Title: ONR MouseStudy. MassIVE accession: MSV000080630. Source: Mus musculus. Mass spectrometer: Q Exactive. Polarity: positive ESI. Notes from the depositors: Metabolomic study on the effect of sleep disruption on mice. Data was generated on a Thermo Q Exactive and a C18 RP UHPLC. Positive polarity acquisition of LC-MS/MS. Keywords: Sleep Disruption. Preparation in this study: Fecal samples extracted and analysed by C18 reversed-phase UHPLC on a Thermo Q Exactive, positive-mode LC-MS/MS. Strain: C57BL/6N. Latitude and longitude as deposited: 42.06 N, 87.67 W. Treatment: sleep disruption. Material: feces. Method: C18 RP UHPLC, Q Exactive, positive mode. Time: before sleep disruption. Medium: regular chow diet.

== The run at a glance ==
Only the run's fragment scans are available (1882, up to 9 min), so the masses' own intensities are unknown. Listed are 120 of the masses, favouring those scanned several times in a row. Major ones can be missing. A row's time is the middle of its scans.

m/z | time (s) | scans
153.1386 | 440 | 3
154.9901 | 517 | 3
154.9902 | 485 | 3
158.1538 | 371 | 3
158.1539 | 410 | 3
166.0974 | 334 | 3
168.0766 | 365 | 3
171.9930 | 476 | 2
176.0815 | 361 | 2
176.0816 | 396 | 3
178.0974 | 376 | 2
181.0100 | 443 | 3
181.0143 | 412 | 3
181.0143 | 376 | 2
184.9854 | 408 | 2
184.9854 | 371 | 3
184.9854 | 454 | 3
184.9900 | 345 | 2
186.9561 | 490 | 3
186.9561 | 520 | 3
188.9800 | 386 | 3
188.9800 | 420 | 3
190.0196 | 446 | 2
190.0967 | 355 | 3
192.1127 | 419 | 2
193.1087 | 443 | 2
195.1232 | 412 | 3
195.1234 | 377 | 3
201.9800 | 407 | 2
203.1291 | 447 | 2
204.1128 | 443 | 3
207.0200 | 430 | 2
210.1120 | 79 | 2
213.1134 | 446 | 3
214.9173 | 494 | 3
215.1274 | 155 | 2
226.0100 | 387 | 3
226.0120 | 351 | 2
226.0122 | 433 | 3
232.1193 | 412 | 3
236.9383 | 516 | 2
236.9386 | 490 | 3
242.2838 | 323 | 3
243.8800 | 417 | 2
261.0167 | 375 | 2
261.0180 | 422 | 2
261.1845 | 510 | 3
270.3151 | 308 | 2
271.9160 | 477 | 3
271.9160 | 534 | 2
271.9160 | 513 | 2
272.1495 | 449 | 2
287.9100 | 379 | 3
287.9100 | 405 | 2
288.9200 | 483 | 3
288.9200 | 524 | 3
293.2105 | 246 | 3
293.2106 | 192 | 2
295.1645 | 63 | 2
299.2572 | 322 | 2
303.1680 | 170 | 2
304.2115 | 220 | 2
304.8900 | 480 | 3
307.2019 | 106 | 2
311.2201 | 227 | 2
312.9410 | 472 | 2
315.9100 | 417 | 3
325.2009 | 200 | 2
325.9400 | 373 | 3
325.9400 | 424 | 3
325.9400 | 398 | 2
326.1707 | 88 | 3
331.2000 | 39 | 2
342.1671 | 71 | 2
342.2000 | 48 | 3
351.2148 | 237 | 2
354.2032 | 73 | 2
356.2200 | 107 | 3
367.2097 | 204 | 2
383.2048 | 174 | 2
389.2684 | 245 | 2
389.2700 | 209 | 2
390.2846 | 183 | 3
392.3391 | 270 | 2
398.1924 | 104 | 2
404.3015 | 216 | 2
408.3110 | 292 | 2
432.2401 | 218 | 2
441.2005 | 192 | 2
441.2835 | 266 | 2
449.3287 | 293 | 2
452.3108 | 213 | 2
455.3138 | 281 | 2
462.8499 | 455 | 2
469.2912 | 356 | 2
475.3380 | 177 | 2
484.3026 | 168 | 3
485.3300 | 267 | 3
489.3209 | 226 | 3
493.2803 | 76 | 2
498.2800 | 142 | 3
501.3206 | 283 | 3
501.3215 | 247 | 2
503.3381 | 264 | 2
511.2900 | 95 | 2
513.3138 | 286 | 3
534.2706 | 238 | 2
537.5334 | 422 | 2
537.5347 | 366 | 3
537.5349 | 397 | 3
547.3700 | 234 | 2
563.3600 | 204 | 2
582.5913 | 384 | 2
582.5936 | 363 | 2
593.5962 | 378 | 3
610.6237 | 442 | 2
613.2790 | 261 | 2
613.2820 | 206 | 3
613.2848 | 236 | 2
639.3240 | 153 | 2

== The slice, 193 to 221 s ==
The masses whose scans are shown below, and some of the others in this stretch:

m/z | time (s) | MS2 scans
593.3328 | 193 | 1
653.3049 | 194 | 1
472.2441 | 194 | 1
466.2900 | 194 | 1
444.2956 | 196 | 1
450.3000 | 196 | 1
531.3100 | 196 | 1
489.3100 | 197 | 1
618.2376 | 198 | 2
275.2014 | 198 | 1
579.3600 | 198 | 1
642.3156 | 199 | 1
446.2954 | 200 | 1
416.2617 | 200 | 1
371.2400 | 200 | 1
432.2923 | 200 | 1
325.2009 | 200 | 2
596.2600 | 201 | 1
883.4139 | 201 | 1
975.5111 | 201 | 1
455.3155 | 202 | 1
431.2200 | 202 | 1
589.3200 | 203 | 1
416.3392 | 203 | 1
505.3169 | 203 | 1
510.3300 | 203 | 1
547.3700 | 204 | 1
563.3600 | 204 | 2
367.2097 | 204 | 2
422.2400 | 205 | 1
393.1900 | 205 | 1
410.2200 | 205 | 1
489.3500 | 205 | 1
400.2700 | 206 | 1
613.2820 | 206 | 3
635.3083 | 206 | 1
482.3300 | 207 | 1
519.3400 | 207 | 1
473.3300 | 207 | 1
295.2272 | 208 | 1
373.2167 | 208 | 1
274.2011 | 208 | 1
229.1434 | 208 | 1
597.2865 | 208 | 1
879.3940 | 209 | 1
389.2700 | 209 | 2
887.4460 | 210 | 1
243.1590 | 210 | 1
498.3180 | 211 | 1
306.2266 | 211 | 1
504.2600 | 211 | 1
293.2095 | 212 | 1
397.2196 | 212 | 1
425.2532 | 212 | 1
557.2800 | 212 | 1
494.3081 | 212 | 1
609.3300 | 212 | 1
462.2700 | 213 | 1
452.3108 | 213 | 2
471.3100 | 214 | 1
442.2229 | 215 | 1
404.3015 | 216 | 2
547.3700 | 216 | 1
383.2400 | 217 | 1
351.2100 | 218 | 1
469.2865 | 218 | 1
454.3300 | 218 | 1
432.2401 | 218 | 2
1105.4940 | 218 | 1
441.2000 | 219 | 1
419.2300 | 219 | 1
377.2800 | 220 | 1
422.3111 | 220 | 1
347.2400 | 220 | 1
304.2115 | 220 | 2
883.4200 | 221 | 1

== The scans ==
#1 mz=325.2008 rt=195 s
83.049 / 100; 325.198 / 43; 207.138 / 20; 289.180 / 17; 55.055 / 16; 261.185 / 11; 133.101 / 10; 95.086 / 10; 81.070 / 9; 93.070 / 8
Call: Ion formula C18H29O5+; adduct and structure open. Confidence 1.00.
Fragment ions:
  55.055 = C4H7+
  81.070 = C6H9+
  83.049 = C5H7O+
  93.070 = C7H9+
  95.086 = C7H11+
  133.101 = C10H13+
  207.138 = C13H19O2+
  261.185 = C17H25O2+
  289.180 = C18H25O3+
  325.198 = C18H29O5+ (precursor)

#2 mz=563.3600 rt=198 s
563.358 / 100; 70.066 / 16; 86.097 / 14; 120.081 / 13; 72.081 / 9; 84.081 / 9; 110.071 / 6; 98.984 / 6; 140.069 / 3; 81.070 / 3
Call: Small ions: 120.081 C8H10N+, 86.097 C5H12N+, 84.081 C5H10N+, 81.070 C6H9+, 72.081 C4H10N+, 70.066 C4H8N+.

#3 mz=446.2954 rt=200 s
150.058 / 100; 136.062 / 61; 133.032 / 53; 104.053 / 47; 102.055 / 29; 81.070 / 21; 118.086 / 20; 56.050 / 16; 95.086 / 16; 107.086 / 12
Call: Likely formula C23H43NO5S ([M+H]+, ion C23H44NO5S+). Confidence 0.85. Class: Carboxylic acids and derivatives. A better scan would help confirm this.
Fragment ions:
  56.050 = C3H6N+
  81.070 = C6H9+
  95.086 = C7H11+
  102.055 = C4H8NO2+
  104.053 = C4H10NS+
  107.086 = C8H11+
  118.086 = C5H12NO2+
  133.032 = C5H9O2S+
  136.062 = C4H10NO4+
  150.058 = C5H12NO2S+

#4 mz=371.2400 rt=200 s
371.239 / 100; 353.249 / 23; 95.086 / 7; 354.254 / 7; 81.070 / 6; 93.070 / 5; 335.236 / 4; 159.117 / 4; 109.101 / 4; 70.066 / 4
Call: Small ions: 159.117 C12H15+, 109.101 C8H13+, 95.086 C7H11+, 93.070 C7H9+, 81.070 C6H9+, 70.066 C4H8N+.

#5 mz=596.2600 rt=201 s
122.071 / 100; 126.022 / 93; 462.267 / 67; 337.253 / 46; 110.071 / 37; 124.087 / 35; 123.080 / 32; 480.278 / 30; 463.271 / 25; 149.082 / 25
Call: Ion formula C26H46NO10S2+; adduct and structure open. Confidence 0.96. Class: Steroids and steroid derivatives.
Fragment ions:
  123.080 = C8H11O+
  126.022 = C2H8NO3S+
  149.082 = C6H13O4+
  337.253 = C24H33O+

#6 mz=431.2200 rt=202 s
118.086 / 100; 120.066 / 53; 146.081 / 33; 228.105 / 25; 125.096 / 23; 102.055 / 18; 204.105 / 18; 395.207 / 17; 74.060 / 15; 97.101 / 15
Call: Small ions: 146.081 C6H12NO3+, 120.066 C4H10NO3+, 118.086 C5H12NO2+, 102.055 C4H8NO2+, 97.101 C7H13+, 74.060 C3H8NO+.

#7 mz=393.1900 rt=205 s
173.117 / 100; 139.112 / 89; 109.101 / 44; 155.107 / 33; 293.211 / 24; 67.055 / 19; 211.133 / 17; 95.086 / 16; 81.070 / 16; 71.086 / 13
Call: Formula candidates: C21H29O7+, score 0.49. Small ions: 109.101 C8H13+, 95.086 C7H11+, 81.070 C6H9+, 71.086 C5H11+, 67.055 C5H7+.

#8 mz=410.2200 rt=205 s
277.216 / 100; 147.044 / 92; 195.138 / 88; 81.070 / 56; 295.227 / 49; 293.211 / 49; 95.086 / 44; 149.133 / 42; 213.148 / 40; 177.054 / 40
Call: Formula candidates: C21H32NO7+, score 0.11. Small ions: 149.133 C11H17+, 95.086 C7H11+, 81.070 C6H9+.

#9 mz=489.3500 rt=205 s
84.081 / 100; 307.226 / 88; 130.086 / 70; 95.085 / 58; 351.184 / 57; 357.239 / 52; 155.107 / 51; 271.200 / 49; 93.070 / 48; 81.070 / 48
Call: Small ions: 95.085 C7H11+, 93.070 C7H9+, 84.081 C5H10N+, 81.070 C6H9+.

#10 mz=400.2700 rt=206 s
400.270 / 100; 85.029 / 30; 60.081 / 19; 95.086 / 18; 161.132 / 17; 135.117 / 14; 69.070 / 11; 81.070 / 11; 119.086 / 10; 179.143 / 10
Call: Level 3: CAR 14:2;O2 | C21H37NO6 | [M+H]+.
Fragment ions:
  60.081 = C3H10N+
  69.070 = C5H9+
  81.070 = C6H9+
  85.029 = C4H5O2+
  95.086 = C7H11+
  119.086 = C9H11+
  135.117 = C10H15+
  161.132 = C12H17+
  179.143 = C12H19O+
  400.270 = C21H38NO6+ (precursor)

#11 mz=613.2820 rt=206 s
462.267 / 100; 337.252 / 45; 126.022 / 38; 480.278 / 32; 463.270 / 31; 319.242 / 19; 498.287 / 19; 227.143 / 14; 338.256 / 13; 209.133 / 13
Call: Tentatively 3-Sulfocholyltaurine, CC(CCC(=O)NCCS(=O)(=O)O)C1CCC2C3C(O)CC4CC(OS(=O)(=O)O)CCC4(C)C3CC(O)C12C or a related isomer (C26H45NO10S2, [M+NH4]+). Confidence 0.52. Class: Steroids and steroid derivatives.
Structure candidates for C26H45NO10S2 [M+NH4]+, most likely first:
  3-Sulfocholyltaurine, CC(CCC(=O)NCCS(=O)(=O)O)C1CCC2C3C(O)CC4CC(OS(=O)(=O)O)CCC4(C)C3CC(O)C12C 0.28
  CC(CCC(=O)NCCS(=O)(=O)O)C1CCC2C3C(OS(=O)(=O)O)CC4CC(O)CCC4(C)C3CC(O)C12C 0.14
  CC(CCC(=O)NCCS(=O)(=O)O)C1CCC2C3C(O)CC4CC(O)CCC4(C)C3CC(OS(=O)(=O)O)C12C (in silico) 0.03
  something else 0.55
Fragment ions:
  126.022 = C2H8NO3S+
  227.143 = C16H19O+

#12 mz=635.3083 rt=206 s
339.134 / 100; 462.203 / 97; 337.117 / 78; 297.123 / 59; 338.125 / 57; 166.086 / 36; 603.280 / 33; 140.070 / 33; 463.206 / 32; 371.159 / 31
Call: Likely formula C34H42N4O8 ([M+H]+, ion C34H43N4O8+). Confidence 0.90. Class: Tetrapyrroles and derivatives.
Structure candidates for C34H42N4O8 [M+H]+, most likely first:
  CCC1=C(C)C(Cc2[nH]c(C3c4[nH]c(CC5NC(=O)C(C)=C5CCO)c(C)c4C(=O)C3C(=O)OC)c(CCC(=O)O)c2C)NC1=O (in silico) 0.12
  something else 0.88
Fragment ions:
  140.070 = C7H10NO2+
  166.086 = C9H12NO2+
  297.123 = C17H17N2O3+
  337.117 = C19H17N2O4+
  338.125 = C16H20NO7+
  339.134 = C19H19N2O4+
  603.280 = C33H39N4O7+

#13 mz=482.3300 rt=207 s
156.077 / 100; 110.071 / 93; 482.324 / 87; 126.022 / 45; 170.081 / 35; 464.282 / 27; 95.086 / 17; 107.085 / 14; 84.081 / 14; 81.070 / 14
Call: Formula candidates: C27H48NO4S+, score 0.48. Small ions: 107.085 C8H11+, 95.086 C7H11+, 84.081 C5H10N+, 81.070 C6H9+.

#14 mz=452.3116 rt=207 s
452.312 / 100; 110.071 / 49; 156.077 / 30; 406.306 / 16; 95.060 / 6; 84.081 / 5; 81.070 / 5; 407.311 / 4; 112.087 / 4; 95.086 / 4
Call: Likely formula C24H41N3O5 ([M+H]+, ion C24H42N3O5+). Confidence 0.90. Class: Carboxylic acids and derivatives.
Structure candidates for C24H41N3O5 [M+H]+, most likely first:
  O=C(O)CCCCCCCCCCCCCCCCC(=O)NC(Cc1cnc[nH]1)C(=O)O (in silico) 0.12
  O=C(CCCCCCCC1OC1CCCCCCCCO)NC(Cc1cnc[nH]1)C(=O)O (in silico) 0.04
  something else 0.84
Fragment ions:
  81.070 = C6H9+
  84.081 = C5H10N+
  95.060 = C5H7N2+
  95.086 = C7H11+
  110.071 = C5H8N3+
  112.087 = C5H10N3+
  156.077 = C6H10N3O2+
  406.306 = C23H40N3O3+
  452.312 = C24H42N3O5+ (precursor)

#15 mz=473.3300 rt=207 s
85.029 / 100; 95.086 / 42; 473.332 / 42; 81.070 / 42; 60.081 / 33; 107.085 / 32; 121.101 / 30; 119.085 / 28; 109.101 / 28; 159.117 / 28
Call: Small ions: 159.117 C12H15+, 119.085 C9H11+, 109.101 C8H13+, 107.085 C8H11+, 95.086 C7H11+, 85.029 C4H5O2+, 81.070 C6H9+, 60.081 C3H10N+.

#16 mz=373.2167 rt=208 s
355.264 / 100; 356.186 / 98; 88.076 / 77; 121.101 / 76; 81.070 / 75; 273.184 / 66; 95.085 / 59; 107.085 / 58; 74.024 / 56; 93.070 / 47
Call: Small ions: 107.085 C8H11+, 95.085 C7H11+, 93.070 C7H9+, 88.076 C4H10NO+, 81.070 C6H9+, 74.024 C2H4NO2+.

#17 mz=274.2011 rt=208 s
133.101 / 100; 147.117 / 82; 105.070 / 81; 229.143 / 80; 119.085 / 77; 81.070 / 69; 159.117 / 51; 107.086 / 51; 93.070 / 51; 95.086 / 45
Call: Likely formula C14H27NO4 ([M+H]+, ion C14H28NO4+). Confidence 0.71.
Fragment ions:
  81.070 = C6H9+
  93.070 = C7H9+
  95.086 = C7H11+
  105.070 = C8H9+
  107.086 = C8H11+
  119.085 = C9H11+
  133.101 = C10H13+
  147.117 = C11H15+
  159.117 = C12H15+
  229.143 = C12H21O4+

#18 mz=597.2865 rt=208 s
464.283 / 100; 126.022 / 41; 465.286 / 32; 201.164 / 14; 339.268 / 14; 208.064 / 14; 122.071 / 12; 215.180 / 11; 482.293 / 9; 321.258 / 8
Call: Taurochenodeoxycholic acid 3-sulfate, CC(CCC(=O)NCCS(=O)(=O)O)C1CCC2C3C(O)CC4CC(OS(=O)(=O)O)CCC4(C)C3CCC12C or a close isomer (C26H45NO9S2, [M+NH4]+). Confidence 0.90. Class: Steroids and steroid derivatives.
Structure candidates for C26H45NO9S2 [M+NH4]+, most likely first:
  Taurochenodeoxycholic acid 3-sulfate, CC(CCC(=O)NCCS(=O)(=O)O)C1CCC2C3C(O)CC4CC(OS(=O)(=O)O)CCC4(C)C3CCC12C 0.38
  Taurochenodeoxycholic acid 7-sulfate, CC(CCC(=O)NCCS(=O)(=O)O)C1CCC2C3C(OS(=O)(=O)O)CC4CC(O)CCC4(C)C3CCC12C 0.12
  taurodeoxycholic acid 3-sulfate, CC(CCC(=O)NCCS(=O)(=O)O)C1CCC2C3CCC4CC(OS(=O)(=O)O)CCC4(C)C3CC(O)C12C 0.09
  something else 0.41
Fragment ions:
  126.022 = C2H8NO3S+
  201.164 = C15H21+
  208.064 = C7H14NO4S+
  215.180 = C16H23+
  339.268 = C24H35O+
  482.293 = C23H48NO5S2+

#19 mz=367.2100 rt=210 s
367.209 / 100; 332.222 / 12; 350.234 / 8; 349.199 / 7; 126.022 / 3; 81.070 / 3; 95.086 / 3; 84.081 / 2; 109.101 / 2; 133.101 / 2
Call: Losses from the precursor: H2O to 349.199. Small ions: 133.101 C10H13+, 109.101 C8H13+, 95.086 C7H11+, 84.081 C5H10N+, 81.070 C6H9+.

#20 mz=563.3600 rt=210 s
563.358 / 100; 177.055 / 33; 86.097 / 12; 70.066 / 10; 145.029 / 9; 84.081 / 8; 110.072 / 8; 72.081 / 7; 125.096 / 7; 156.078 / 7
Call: Formula candidates: C33H47N4O4+, score 0.11. Small ions: 86.097 C5H12N+, 84.081 C5H10N+, 72.081 C4H10N+, 70.066 C4H8N+.

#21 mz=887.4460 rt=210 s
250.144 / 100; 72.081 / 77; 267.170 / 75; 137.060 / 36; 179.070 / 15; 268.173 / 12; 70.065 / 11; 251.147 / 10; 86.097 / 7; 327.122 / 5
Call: Small ions: 86.097 C5H12N+, 72.081 C4H10N+, 70.065 C4H8N+.

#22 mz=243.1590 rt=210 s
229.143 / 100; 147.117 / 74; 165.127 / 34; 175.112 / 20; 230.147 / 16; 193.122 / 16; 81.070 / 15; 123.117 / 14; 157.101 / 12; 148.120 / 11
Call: A weak lead: FA 12:2;O2 methyl ester, C13H22O4, [M+H]+. Confidence 0.54.
Fragment ions:
  81.070 = C6H9+
  123.117 = C9H15+
  147.117 = C11H15+
  157.101 = C12H13+
  165.127 = C11H17O+
  175.112 = C12H15O+
  193.122 = C12H17O2+
  229.143 = C12H21O4+

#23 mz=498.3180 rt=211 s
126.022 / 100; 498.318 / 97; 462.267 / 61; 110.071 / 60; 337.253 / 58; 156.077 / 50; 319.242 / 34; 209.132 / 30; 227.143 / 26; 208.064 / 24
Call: Best ion formula, uncertain: C23H49NO8P+. This ion alone may not settle the call. Confidence 0.68.
Fragment ions:
  209.132 = C16H17+
  227.143 = C16H19O+
  498.318 = C23H49NO8P+ (precursor)

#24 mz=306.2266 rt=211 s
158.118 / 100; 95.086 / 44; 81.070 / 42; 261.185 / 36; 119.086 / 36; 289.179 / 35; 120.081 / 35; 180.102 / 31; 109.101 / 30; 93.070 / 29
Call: Formula candidates: C15H32NO5+, score 0.38. Small ions: 120.081 C8H10N+, 119.086 C9H11+, 109.101 C8H13+, 95.086 C7H11+, 93.070 C7H9+, 81.070 C6H9+.

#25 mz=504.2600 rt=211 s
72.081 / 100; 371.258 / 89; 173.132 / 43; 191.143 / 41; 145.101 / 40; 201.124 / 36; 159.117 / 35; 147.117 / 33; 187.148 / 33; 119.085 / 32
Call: Ion formula C24H42NO8S+; adduct and structure open. Confidence 0.98. Class: Steroids and steroid derivatives.
Fragment ions:
  119.085 = C9H11+
  145.101 = C11H13+
  147.117 = C11H15+
  159.117 = C12H15+
  173.132 = C13H17+
  187.148 = C14H19+
  191.143 = C13H19O+

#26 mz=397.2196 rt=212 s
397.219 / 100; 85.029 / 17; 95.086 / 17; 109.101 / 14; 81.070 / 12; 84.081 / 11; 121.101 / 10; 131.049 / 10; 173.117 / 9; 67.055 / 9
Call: Small ions: 109.101 C8H13+, 95.086 C7H11+, 85.029 C4H5O2+, 84.081 C5H10N+, 81.070 C6H9+, 67.055 C5H7+.

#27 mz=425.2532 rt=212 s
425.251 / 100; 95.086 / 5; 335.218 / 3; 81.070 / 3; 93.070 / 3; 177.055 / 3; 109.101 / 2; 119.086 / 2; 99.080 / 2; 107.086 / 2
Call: Formula candidates: C24H33N4O3+, score 0.08. Small ions: 119.086 C9H11+, 109.101 C8H13+, 107.086 C8H11+, 95.086 C7H11+, 93.070 C7H9+, 81.070 C6H9+.

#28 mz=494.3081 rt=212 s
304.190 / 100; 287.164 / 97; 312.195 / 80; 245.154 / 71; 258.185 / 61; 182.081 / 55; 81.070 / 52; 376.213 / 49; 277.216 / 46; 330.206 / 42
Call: Likely formula C27H43NO7 ([M+H]+, ion C27H44NO7+). Confidence 0.87.
Fragment ions:
  81.070 = C6H9+
  182.081 = C9H12NO3+
  245.154 = C16H21O2+
  258.185 = C17H24NO+
  277.216 = C18H29O2+
  287.164 = C18H23O3+
  304.190 = C18H26NO3+
  330.206 = C20H28NO3+
  376.213 = C21H30NO5+

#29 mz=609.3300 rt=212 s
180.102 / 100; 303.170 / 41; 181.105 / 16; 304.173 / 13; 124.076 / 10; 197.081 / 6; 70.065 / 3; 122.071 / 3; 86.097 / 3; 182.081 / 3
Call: Best ion formula, uncertain: C33H45N4O7+. Confidence 0.87. Class: Tetrapyrroles and derivatives.
Fragment ions:
  124.076 = C7H10NO+
  180.102 = C10H14NO2+
  303.170 = C17H23N2O3+

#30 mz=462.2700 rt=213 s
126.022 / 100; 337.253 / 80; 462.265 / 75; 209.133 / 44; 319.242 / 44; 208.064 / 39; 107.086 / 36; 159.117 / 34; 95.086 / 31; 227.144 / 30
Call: Best ion formula, uncertain: C26H40NO4S+. Confidence 0.64.
Fragment ions:
  95.086 = C7H11+
  107.086 = C8H11+
  126.022 = C2H8NO3S+
  159.117 = C12H15+
  208.064 = C7H14NO4S+
  209.133 = C16H17+
  227.144 = C16H19O+
  319.242 = C24H31+
  337.253 = C24H33O+
  462.265 = C26H40NO4S+ (precursor)

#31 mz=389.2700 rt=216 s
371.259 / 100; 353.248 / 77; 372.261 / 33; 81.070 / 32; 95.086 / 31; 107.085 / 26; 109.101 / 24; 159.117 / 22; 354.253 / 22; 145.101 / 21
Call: Losses from the precursor: H2O to 371.259, 2 H2O to 353.248. Small ions: 159.117 C12H15+, 145.101 C11H13+, 109.101 C8H13+, 107.085 C8H11+, 95.086 C7H11+, 81.070 C6H9+.

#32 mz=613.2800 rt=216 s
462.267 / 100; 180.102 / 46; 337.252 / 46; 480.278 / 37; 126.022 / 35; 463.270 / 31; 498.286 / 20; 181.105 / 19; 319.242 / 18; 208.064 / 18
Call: Tentatively 3-Sulfocholyltaurine, CC(CCC(=O)NCCS(=O)(=O)O)C1CCC2C3C(O)CC4CC(OS(=O)(=O)O)CCC4(C)C3CC(O)C12C or a related isomer (C26H45NO10S2, [M+NH4]+). Confidence 0.52. Class: Steroids and steroid derivatives.
Structure candidates for C26H45NO10S2 [M+NH4]+, most likely first:
  3-Sulfocholyltaurine, CC(CCC(=O)NCCS(=O)(=O)O)C1CCC2C3C(O)CC4CC(OS(=O)(=O)O)CCC4(C)C3CC(O)C12C 0.28
  CC(CCC(=O)NCCS(=O)(=O)O)C1CCC2C3C(OS(=O)(=O)O)CC4CC(O)CCC4(C)C3CC(O)C12C 0.14
  CC(CCC(=O)NCCS(=O)(=O)O)C1CCC2C3C(O)CC4CC(O)CCC4(C)C3CC(OS(=O)(=O)O)C12C (in silico) 0.03
  something else 0.55
Fragment ions:
  126.022 = C2H8NO3S+
  180.102 = C10H14NO2+
  208.064 = C7H14NO4S+

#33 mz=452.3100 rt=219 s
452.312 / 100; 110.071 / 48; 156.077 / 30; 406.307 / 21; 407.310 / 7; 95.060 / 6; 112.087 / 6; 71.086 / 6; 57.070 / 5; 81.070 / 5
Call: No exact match. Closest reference: His-CA, CC(CCC(=O)NC(Cc1c[nH]cn1)C(=O)O)C1CCC2C3C(O)CC4CC(O)CCC4(C)C3CC(O)C12C ([M+H-H2O]+ 528.3432), shifted by -76.0313 (-C6H4). Ion formula C24H42N3O5+. The scaffold is a hypothesis.
Fragment ions:
  57.070 = C4H9+
  71.086 = C5H11+
  81.070 = C6H9+
  95.060 = C5H7N2+
  110.071 = C5H8N3+
  112.087 = C5H10N3+
  156.077 = C6H10N3O2+
  452.312 = C24H42N3O5+ (precursor)

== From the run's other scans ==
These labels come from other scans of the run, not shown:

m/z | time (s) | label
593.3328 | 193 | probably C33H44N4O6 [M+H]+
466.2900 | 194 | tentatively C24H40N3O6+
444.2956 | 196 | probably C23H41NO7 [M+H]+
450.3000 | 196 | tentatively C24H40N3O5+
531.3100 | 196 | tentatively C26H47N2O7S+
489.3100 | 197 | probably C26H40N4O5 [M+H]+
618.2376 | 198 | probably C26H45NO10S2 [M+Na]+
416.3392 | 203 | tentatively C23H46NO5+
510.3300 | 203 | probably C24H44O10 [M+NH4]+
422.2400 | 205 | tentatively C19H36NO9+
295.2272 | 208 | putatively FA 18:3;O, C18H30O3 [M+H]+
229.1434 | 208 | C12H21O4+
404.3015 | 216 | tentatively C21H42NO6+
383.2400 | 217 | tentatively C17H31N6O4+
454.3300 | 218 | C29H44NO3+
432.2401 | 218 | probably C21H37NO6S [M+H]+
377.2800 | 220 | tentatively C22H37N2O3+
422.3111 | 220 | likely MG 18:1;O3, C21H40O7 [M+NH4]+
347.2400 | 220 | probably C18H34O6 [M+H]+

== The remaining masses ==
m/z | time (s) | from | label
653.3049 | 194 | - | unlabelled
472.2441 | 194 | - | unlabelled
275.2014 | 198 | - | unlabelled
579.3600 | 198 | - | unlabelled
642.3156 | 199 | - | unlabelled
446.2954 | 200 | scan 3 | probably C23H43NO5S [M+H]+
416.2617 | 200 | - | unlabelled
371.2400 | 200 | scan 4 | unlabelled
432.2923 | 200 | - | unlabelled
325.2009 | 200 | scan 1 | C18H29O5+
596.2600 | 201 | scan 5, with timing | probably [M+H]+ of the molecule that gives 618.2376 (C26H45NO10S2)
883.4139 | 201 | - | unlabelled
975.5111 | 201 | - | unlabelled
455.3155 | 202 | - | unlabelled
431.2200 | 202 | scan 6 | unlabelled
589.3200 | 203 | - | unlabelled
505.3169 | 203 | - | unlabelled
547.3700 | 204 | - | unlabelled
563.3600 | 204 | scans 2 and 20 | unlabelled
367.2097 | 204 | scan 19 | unlabelled
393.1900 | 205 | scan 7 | unlabelled
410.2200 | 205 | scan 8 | unlabelled
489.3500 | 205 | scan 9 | unlabelled
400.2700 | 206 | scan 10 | CAR 14:2;O2, C21H37NO6 [M+H]+
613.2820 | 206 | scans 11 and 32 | tentatively 3-Sulfocholyltaurine or an isomer, C26H45NO10S2 [M+NH4]+
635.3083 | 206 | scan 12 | probably C34H42N4O8 [M+H]+
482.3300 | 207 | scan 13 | unlabelled
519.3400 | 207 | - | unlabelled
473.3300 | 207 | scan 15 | unlabelled
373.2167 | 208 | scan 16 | unlabelled
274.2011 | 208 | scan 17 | probably C14H27NO4 [M+H]+
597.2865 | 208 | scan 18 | Taurochenodeoxycholic acid 3-sulfate or an isomer, C26H45NO9S2 [M+NH4]+
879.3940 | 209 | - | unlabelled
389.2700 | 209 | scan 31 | unlabelled
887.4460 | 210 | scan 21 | unlabelled
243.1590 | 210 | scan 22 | tentatively FA 12:2;O2 methyl ester, C13H22O4 [M+H]+
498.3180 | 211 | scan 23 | tentatively C23H49NO8P+
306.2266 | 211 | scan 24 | unlabelled
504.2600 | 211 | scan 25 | C24H42NO8S+
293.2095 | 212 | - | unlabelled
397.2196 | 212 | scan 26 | unlabelled
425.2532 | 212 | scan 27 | unlabelled
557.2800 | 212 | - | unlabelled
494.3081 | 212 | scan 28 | probably C27H43NO7 [M+H]+
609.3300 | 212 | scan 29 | tentatively C33H45N4O7+
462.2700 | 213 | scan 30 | tentatively C26H40NO4S+
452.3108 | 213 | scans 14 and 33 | probably C24H41N3O5 [M+H]+
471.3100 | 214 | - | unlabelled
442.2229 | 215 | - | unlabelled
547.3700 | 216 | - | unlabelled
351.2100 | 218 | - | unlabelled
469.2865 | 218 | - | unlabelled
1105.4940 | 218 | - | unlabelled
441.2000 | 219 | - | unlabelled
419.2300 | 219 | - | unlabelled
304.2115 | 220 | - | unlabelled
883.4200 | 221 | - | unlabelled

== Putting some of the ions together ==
- At 198 s, 2 masses probably come from one molecule, C26H45NO10S2: 618.2376 [M+Na]+ and 596.2600 [M+H]+.